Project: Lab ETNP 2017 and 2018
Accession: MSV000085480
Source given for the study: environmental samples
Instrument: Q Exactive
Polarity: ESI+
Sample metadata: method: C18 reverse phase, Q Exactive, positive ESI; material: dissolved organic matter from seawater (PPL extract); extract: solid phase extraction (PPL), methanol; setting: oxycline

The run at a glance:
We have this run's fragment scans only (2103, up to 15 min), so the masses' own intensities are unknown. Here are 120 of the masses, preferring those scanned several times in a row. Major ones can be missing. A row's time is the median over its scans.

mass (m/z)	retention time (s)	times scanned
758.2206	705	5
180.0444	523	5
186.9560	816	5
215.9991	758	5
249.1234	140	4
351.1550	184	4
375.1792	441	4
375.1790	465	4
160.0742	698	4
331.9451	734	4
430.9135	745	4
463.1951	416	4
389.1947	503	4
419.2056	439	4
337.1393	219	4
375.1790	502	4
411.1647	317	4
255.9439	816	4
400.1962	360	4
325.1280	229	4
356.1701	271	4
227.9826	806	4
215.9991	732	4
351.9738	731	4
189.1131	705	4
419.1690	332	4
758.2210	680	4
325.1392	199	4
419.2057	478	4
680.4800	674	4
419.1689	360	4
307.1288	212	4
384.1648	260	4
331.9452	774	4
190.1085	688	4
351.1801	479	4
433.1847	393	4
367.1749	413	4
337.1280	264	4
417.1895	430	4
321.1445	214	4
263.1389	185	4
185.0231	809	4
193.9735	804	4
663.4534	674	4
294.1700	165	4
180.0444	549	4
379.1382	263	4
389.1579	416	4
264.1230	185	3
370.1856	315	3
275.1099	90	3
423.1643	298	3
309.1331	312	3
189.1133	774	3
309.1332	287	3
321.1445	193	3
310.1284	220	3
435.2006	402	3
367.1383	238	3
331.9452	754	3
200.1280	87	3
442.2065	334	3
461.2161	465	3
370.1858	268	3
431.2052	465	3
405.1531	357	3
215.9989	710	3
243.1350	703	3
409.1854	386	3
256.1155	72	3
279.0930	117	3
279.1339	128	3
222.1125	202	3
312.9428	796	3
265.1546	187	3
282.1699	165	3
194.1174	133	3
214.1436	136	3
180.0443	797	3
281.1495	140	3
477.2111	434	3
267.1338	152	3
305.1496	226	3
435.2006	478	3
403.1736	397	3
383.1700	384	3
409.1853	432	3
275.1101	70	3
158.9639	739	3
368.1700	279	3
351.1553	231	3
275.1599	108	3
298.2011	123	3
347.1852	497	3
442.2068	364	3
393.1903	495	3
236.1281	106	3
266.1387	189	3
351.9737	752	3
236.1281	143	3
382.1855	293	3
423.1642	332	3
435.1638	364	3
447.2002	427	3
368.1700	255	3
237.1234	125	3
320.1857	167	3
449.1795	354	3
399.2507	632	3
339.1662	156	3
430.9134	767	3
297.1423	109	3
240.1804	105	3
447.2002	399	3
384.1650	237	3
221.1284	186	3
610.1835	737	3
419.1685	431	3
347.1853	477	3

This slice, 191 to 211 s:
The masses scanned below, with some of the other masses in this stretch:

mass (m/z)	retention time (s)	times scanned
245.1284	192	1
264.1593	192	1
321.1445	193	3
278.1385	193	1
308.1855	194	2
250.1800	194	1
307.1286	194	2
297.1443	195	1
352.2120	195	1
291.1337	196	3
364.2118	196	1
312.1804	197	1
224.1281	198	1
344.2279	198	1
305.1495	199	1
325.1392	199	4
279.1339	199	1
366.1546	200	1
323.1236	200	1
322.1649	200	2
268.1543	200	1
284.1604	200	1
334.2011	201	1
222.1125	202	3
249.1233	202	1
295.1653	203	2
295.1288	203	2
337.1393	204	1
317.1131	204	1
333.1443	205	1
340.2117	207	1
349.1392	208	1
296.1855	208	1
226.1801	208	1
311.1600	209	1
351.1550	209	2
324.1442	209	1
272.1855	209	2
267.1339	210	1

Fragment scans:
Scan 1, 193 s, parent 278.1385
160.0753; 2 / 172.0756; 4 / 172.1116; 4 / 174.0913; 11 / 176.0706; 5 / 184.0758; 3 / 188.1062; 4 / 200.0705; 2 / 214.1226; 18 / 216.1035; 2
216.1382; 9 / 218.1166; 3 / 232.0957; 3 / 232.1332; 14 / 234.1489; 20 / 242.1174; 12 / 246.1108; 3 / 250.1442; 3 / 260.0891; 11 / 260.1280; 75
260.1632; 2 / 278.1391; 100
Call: Composition C15H20NO4+; not identified further.
Assigned peaks: 278.1391: C15H20NO4+ (precursor); 260.1280: C15H18NO3+ (loss of H2O); 242.1174: C15H16NO2+ (loss of 2 H2O); 234.1489: C14H20NO2+ (loss of CO2); 232.1332: C14H18NO2+ (loss of CH2O2); 218.1166: C13H16NO2+ (loss of C2H4O2); 216.1382: C14H18NO+ (loss of CH2O3); 214.1226: C14H16NO+ (loss of CH2O2 + H2O); 188.1062: C12H14NO+ (loss of C3H6O3); 184.0758: C12H10NO+; 176.0706: C10H10NO2+; 174.0913: C11H12NO+; 172.1116: C12H14N+; 172.0756: C11H10NO+

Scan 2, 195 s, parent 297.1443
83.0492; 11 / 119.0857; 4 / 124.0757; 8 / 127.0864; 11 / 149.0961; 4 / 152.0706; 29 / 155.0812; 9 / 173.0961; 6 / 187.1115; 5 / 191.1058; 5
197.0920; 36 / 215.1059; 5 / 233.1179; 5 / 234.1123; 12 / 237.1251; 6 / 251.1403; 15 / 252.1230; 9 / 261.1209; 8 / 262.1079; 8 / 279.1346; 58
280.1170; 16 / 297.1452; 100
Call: Ion formula probably C14H21N2O5+.
Assigned peaks: 297.1452: C14H21N2O5+ (precursor); 280.1170: C14H18NO5+ (loss of NH3); 279.1346: C14H19N2O4+ (loss of H2O); 262.1079: C14H16NO4+ (loss of H2O + NH3); 252.1230: C13H18NO4+ (loss of CH3NO); 234.1123: C13H16NO3+ (loss of CH5NO2); 197.0920: C9H13N2O3+; 191.1058: C12H15O2+; 187.1115: C13H15O+; 173.0961: C12H13O+; 155.0812: C7H11N2O2+; 152.0706: C8H10NO2+; 149.0961: C10H13O+; 127.0864: C6H11N2O+; 124.0757: C7H10NO+; 119.0857: C9H11+; 83.0492: C5H7O+

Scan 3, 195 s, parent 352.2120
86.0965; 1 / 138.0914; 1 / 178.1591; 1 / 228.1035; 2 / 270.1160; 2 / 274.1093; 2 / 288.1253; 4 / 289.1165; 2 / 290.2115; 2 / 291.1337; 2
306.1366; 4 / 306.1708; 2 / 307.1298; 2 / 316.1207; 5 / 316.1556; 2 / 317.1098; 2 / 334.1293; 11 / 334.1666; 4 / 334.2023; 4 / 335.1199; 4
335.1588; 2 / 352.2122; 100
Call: Ion formula probably C19H30NO5+. This ion alone may not settle the call.

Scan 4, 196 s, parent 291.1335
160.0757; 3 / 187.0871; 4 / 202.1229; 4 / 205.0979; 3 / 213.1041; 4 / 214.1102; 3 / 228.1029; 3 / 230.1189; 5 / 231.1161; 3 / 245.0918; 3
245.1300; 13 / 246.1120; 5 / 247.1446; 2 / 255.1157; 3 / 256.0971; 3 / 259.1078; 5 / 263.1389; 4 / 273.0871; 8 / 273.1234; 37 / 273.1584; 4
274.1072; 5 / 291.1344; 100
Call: Composition C15H19N2O4+; not identified further. A better scan would help confirm this.
Assigned peaks: 291.1344: C15H19N2O4+ (precursor); 274.1072: C15H16NO4+ (loss of NH3); 273.1234: C15H17N2O3+ (loss of H2O); 263.1389: C14H19N2O3+ (loss of CO); 259.1078: C14H15N2O3+ (loss of CH4O); 256.0971: C15H14NO3+ (loss of H2O + NH3); 247.1446: C14H19N2O2+ (loss of CO2); 246.1120: C14H16NO3+ (loss of CH3NO); 245.0918: C13H13N2O3+ (loss of C2H6O); 228.1029: C14H14NO2+ (loss of CH5NO2); 205.0979: C11H13N2O2+ (loss of C4H6O2); 202.1229: C13H16NO+ (loss of C2H3NO3); 187.0871: C11H11N2O+; 160.0757: C10H10NO+

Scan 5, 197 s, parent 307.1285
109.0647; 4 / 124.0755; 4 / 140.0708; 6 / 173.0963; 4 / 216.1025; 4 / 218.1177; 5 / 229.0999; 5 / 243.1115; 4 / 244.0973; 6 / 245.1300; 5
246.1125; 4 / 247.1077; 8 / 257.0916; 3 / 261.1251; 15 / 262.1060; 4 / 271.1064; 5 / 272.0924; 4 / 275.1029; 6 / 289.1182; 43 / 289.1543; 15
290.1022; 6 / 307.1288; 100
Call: Composition C15H19N2O5+; not identified further.
Assigned peaks: 307.1288: C15H19N2O5+ (precursor); 290.1022: C15H16NO5+ (loss of NH3); 289.1182: C15H17N2O4+ (loss of H2O); 275.1029: C14H15N2O4+ (loss of CH4O); 272.0924: C15H14NO4+ (loss of H2O + NH3); 257.0916: C14H13N2O3+; 247.1077: C13H15N2O3+ (loss of C2H4O2); 246.1125: C14H16NO3+ (loss of CH3NO2); 244.0973: C14H14NO3+ (loss of CH5NO2); 218.1177: C13H16NO2+ (loss of C2H3NO3); 216.1025: C13H14NO2+ (loss of C2H5NO3); 173.0963: C12H13O+; 140.0708: C7H10NO2+; 124.0755: C7H10NO+; 109.0647: C7H9O+

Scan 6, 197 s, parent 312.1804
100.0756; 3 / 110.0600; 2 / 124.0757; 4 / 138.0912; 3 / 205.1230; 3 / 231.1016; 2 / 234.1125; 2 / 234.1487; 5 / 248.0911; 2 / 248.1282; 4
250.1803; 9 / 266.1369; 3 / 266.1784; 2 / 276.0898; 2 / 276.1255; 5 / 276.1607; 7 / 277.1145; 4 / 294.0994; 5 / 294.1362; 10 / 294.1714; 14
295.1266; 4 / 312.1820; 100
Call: Ion formula probably C16H26NO5+.

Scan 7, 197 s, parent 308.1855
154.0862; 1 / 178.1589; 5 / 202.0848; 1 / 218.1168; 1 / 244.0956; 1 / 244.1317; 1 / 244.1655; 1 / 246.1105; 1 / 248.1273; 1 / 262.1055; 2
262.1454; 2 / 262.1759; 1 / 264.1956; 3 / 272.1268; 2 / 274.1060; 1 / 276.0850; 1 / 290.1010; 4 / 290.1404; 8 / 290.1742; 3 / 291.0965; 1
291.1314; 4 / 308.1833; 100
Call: Neutral losses: H2O to 290.1742, CO2 to 264.1956. Low-mass fragments fit 154.0862 C8H12NO2+.

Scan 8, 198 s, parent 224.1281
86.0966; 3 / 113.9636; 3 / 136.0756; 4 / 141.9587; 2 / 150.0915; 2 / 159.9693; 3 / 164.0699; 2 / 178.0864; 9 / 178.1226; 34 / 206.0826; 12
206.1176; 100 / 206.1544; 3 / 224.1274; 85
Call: Composition C12H18NO3+; not identified further.
Assigned peaks: 224.1274: C12H18NO3+ (precursor); 206.1176: C12H16NO2+ (loss of H2O); 178.1226: C11H16NO+ (loss of CH2O2); 178.0864: C10H12NO2+ (loss of C2H6O)

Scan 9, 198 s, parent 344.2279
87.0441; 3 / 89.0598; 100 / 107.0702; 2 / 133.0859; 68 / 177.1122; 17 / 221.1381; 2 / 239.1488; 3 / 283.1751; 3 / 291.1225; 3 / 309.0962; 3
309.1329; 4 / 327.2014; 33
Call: Best structure, with high confidence: heptaethylene glycol, OCCOCCOCCOCCOCCOCCOCCO (C14H30O8, [M+NH4]+).
Structure candidates for C14H30O8 [M+NH4]+, most likely first: 95% heptaethylene glycol, OCCOCCOCCOCCOCCOCCOCCO; 5% other
Assigned peaks: 327.2014: C14H31O8+ (loss of NH3); 177.1122: C8H17O4+ (piece *CCOCCOCCOCCO); 133.0859: C6H13O3+ (piece *CCOCCOCCO); 89.0598: C4H9O2+ (piece *CCOCCO)

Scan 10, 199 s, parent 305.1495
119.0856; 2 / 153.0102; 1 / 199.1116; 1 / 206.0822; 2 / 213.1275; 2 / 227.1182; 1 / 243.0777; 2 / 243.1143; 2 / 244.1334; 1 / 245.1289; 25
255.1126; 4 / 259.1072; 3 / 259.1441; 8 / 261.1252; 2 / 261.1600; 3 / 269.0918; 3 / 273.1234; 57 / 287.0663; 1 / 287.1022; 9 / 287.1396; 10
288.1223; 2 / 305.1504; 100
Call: Composition C16H21N2O4+; not identified further.
Assigned peaks: 305.1504: C16H21N2O4+ (precursor); 287.1396: C16H19N2O3+ (loss of H2O); 273.1234: C15H17N2O3+ (loss of CH4O); 261.1600: C15H21N2O2+ (loss of CO2); 259.1441: C15H19N2O2+ (loss of CH2O2); 259.1072: C14H15N2O3+ (loss of C2H6O); 255.1126: C15H15N2O2+; 245.1289: C14H17N2O2+ (loss of C2H4O2)

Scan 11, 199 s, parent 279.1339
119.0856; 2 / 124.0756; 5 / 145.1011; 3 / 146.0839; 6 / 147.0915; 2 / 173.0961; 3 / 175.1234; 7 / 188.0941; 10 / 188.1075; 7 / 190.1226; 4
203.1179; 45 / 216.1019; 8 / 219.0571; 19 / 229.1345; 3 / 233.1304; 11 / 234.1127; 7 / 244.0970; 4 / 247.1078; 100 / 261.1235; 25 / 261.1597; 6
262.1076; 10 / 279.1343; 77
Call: Composition C14H19N2O4+; not identified further.
Assigned peaks: 279.1343: C14H19N2O4+ (precursor); 262.1076: C14H16NO4+ (loss of NH3); 261.1235: C14H17N2O3+ (loss of H2O); 247.1078: C13H15N2O3+ (loss of CH4O); 234.1127: C13H16NO3+ (loss of CH3NO); 216.1019: C13H14NO2+ (loss of CH5NO2); 203.1179: C12H15N2O+ (loss of C2H4O3); 188.1075: C12H14NO+ (loss of C2H5NO3); 188.0941: C11H12N2O+•; 175.1234: C11H15N2+; 124.0756: C7H10NO+

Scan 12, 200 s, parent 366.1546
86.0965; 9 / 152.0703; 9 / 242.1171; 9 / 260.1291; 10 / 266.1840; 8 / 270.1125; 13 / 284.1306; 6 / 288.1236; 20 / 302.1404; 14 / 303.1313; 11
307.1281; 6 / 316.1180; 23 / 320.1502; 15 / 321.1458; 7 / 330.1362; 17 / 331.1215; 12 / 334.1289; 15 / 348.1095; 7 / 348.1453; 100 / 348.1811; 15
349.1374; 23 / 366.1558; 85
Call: Composition C18H24NO7+; not identified further.
Assigned peaks: 366.1558: C18H24NO7+ (precursor); 348.1453: C18H22NO6+ (loss of H2O); 334.1289: C17H20NO6+ (loss of CH4O); 320.1502: C17H22NO5+ (loss of CH2O2); 316.1180: C17H18NO5+; 303.1313: C13H21NO7+•; 288.1236: C16H18NO4+ (loss of C2H6O3); 270.1125: C16H16NO3+; 260.1291: C15H18NO3+; 242.1171: C15H16NO2+; 152.0703: C8H10NO2+; 86.0965: C5H12N+

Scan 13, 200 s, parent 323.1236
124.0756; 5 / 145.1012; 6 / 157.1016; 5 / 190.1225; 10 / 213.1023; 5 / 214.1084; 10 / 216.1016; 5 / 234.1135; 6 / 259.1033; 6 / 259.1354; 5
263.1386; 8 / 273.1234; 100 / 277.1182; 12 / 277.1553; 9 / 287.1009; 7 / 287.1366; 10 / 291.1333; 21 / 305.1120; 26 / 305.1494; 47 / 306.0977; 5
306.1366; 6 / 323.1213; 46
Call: Ion formula probably C15H19N2O6+.

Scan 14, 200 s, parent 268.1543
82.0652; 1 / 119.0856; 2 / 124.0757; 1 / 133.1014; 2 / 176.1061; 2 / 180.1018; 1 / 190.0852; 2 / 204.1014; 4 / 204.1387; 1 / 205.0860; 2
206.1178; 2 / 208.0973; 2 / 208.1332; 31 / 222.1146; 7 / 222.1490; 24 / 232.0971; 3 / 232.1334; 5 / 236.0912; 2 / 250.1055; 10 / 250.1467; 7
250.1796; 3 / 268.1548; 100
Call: C14H22NO4+; most likely C14H21NO4 as [M+H]+. No structure assigned.
Assigned peaks: 268.1548: C14H22NO4+ (precursor); 232.1334: C14H18NO2+ (loss of 2 H2O); 222.1490: C13H20NO2+ (loss of CH2O2); 208.1332: C12H18NO2+ (loss of C2H4O2); 208.0973: C11H14NO3+ (loss of C3H8O); 206.1178: C12H16NO2+ (loss of C2H6O2); 205.0860: C12H13O3+; 204.1387: C13H18NO+ (loss of CH2O2 + H2O); 204.1014: C12H14NO2+; 180.1018: C10H14NO2+ (loss of C4H8O2); 176.1061: C11H14NO+ (loss of C3H8O3); 133.1014: C10H13+; 124.0757: C7H10NO+; 119.0856: C9H11+; 82.0652: C5H8N+

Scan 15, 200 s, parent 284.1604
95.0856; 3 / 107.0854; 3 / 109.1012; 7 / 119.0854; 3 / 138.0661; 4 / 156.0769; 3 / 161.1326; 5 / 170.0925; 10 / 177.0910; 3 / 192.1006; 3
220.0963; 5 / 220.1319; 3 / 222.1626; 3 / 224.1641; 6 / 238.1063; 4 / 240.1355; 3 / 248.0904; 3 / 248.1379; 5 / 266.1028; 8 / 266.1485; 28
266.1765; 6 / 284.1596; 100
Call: Ion formula probably C13H22N3O4+.

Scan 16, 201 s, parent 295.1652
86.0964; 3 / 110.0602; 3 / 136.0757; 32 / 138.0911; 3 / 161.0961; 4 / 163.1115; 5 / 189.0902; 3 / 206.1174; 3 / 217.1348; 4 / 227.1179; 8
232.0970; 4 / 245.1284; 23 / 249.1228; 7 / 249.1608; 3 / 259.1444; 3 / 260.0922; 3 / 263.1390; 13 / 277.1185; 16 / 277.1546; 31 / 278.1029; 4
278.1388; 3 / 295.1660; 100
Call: Composition C15H23N2O4+; not identified further.
Assigned peaks: 295.1660: C15H23N2O4+ (precursor); 278.1388: C15H20NO4+ (loss of NH3); 277.1546: C15H21N2O3+ (loss of H2O); 263.1390: C14H19N2O3+ (loss of CH4O); 259.1444: C15H19N2O2+ (loss of 2 H2O); 249.1608: C14H21N2O2+ (loss of CH2O2); 249.1228: C13H17N2O3+ (loss of C2H6O); 245.1284: C14H17N2O2+; 232.0970: C13H14NO3+; 227.1179: C14H15N2O+; 206.1174: C12H16NO2+ (loss of C3H7NO2); 189.0902: C12H13O2+; 163.1115: C11H15O+; 161.0961: C11H13O+; 138.0911: C8H12NO+; 136.0757: C8H10NO+; 110.0602: C6H8NO+; 86.0964: C5H12N+

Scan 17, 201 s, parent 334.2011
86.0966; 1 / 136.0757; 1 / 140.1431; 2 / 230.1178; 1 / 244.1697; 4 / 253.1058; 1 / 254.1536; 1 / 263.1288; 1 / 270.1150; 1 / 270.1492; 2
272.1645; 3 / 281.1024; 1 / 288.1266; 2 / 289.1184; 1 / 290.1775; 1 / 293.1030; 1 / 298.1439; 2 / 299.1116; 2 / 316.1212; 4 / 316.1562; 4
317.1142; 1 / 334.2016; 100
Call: Ion formula probably C19H28NO4+. A better scan would help confirm this.

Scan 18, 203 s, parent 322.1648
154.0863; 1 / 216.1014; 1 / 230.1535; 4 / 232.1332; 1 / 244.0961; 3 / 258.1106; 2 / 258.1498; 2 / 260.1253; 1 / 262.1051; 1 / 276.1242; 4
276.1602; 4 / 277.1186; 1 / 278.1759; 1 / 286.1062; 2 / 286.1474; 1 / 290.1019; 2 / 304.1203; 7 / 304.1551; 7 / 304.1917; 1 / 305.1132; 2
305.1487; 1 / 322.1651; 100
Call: C17H24NO5+; most likely C17H23NO5 as [M+H]+. No structure assigned.
Assigned peaks: 322.1651: C17H24NO5+ (precursor); 304.1551: C17H22NO4+ (loss of H2O); 278.1759: C16H24NO3+ (loss of CO2); 276.1602: C16H22NO3+ (loss of CH2O2); 276.1242: C15H18NO4+ (loss of C2H6O); 258.1498: C16H20NO2+ (loss of CH2O2 + H2O); 244.0961: C14H14NO3+; 232.1332: C14H18NO2+ (loss of C3H6O3); 230.1535: C15H20NO+ (loss of C2H4O4); 216.1014: C13H14NO2+; 154.0863: C8H12NO2+

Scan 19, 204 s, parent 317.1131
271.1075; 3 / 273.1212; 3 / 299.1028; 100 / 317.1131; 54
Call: Composition C16H17N2O5+; not identified further.
Assigned peaks: 317.1131: C16H17N2O5+ (precursor); 299.1028: C16H15N2O4+ (loss of H2O)

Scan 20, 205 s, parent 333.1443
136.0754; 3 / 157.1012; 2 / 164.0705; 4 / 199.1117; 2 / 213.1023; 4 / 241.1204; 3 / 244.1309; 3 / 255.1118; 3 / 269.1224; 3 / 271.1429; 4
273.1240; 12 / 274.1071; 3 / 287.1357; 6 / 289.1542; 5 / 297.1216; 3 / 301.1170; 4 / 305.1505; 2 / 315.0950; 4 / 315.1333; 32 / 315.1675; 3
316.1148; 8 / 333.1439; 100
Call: Ion formula probably C17H21N2O5+.
Assigned peaks: 333.1439: C17H21N2O5+ (precursor); 315.1333: C17H19N2O4+ (loss of H2O); 305.1505: C16H21N2O4+ (loss of CO); 301.1170: C16H17N2O4+ (loss of CH4O); 289.1542: C16H21N2O3+ (loss of CO2); 274.1071: C15H16NO4+ (loss of C2H5NO); 273.1240: C15H17N2O3+ (loss of C2H4O2); 255.1118: C15H15N2O2+ (loss of C2H6O3); 213.1023: C13H13N2O+; 199.1117: C14H15O+; 164.0705: C9H10NO2+; 157.1012: C12H13+; 136.0754: C8H10NO+

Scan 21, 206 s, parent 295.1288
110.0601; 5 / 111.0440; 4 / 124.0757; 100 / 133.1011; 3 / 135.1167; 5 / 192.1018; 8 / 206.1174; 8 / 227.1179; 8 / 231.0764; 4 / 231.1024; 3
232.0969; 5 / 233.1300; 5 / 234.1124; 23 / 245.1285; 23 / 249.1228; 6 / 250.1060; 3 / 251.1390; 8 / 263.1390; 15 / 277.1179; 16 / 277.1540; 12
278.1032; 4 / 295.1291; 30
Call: Composition C14H19N2O5+; not identified further.
Assigned peaks: 295.1291: C14H19N2O5+ (precursor); 277.1179: C14H17N2O4+ (loss of H2O); 251.1390: C13H19N2O3+ (loss of CO2); 249.1228: C13H17N2O3+ (loss of CH2O2); 234.1124: C13H16NO3+ (loss of CH3NO2); 232.0969: C13H14NO3+ (loss of CH5NO2); 231.0764: C12H11N2O3+; 206.1174: C12H16NO2+ (loss of C2H3NO3); 192.1018: C11H14NO2+; 135.1167: C10H15+; 124.0757: C7H10NO+; 111.0440: C6H7O2+; 110.0601: C6H8NO+

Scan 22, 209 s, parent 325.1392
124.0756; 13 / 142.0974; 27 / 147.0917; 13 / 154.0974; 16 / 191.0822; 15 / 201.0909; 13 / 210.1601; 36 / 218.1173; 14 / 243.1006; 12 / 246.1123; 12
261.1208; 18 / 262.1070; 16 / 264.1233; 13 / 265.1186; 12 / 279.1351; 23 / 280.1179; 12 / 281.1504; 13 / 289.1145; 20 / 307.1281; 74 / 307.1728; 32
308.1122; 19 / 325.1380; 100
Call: Composition C15H21N2O6+; not identified further. A better scan would help confirm this.
Assigned peaks: 325.1380: C15H21N2O6+ (precursor); 308.1122: C15H18NO6+ (loss of NH3); 307.1281: C15H19N2O5+ (loss of H2O); 281.1504: C14H21N2O4+ (loss of CO2); 280.1179: C14H18NO5+ (loss of CH3NO); 279.1351: C14H19N2O4+ (loss of CH2O2); 265.1186: C13H17N2O4+ (loss of C2H4O2); 264.1233: C14H18NO4+ (loss of CH3NO2); 262.1070: C14H16NO4+ (loss of CH5NO2); 246.1123: C14H16NO3+ (loss of CH5NO3); 218.1173: C13H16NO2+; 201.0909: C13H13O2+; 191.0822: C10H11N2O2+; 147.0917: C9H11N2+; 124.0756: C7H10NO+

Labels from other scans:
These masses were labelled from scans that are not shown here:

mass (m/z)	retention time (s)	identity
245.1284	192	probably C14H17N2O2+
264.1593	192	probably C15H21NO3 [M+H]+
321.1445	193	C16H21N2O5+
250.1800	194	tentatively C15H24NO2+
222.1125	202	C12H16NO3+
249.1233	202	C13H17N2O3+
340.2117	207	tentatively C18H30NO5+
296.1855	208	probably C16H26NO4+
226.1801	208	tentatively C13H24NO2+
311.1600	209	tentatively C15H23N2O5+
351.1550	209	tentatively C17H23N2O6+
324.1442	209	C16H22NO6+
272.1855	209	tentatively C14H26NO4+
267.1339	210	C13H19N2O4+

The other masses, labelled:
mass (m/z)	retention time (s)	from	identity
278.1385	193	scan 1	C15H20NO4+
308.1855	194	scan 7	no label
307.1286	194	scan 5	C15H19N2O5+
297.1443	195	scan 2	tentatively C14H21N2O5+
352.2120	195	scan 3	tentatively C19H30NO5+
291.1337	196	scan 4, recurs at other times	probably C15H19N2O4+ (perhaps background, or a peak's tail)
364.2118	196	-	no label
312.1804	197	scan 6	tentatively C16H26NO5+
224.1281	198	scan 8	C12H18NO3+
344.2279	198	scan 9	heptaethylene glycol, C14H30O8 [M+NH4]+, usually a lab contaminant
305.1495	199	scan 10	C16H21N2O4+
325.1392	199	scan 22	probably C15H21N2O6+
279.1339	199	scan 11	C14H19N2O4+
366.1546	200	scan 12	C18H24NO7+
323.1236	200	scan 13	tentatively C15H19N2O6+
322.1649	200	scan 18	probably C17H23NO5 [M+H]+
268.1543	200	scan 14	probably C14H21NO4 [M+H]+
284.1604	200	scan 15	tentatively C13H22N3O4+
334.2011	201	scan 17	tentatively C19H28NO4+
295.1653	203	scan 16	C15H23N2O4+
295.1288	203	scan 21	C14H19N2O5+
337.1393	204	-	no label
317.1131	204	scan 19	C16H17N2O5+
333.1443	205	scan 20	tentatively C17H21N2O5+
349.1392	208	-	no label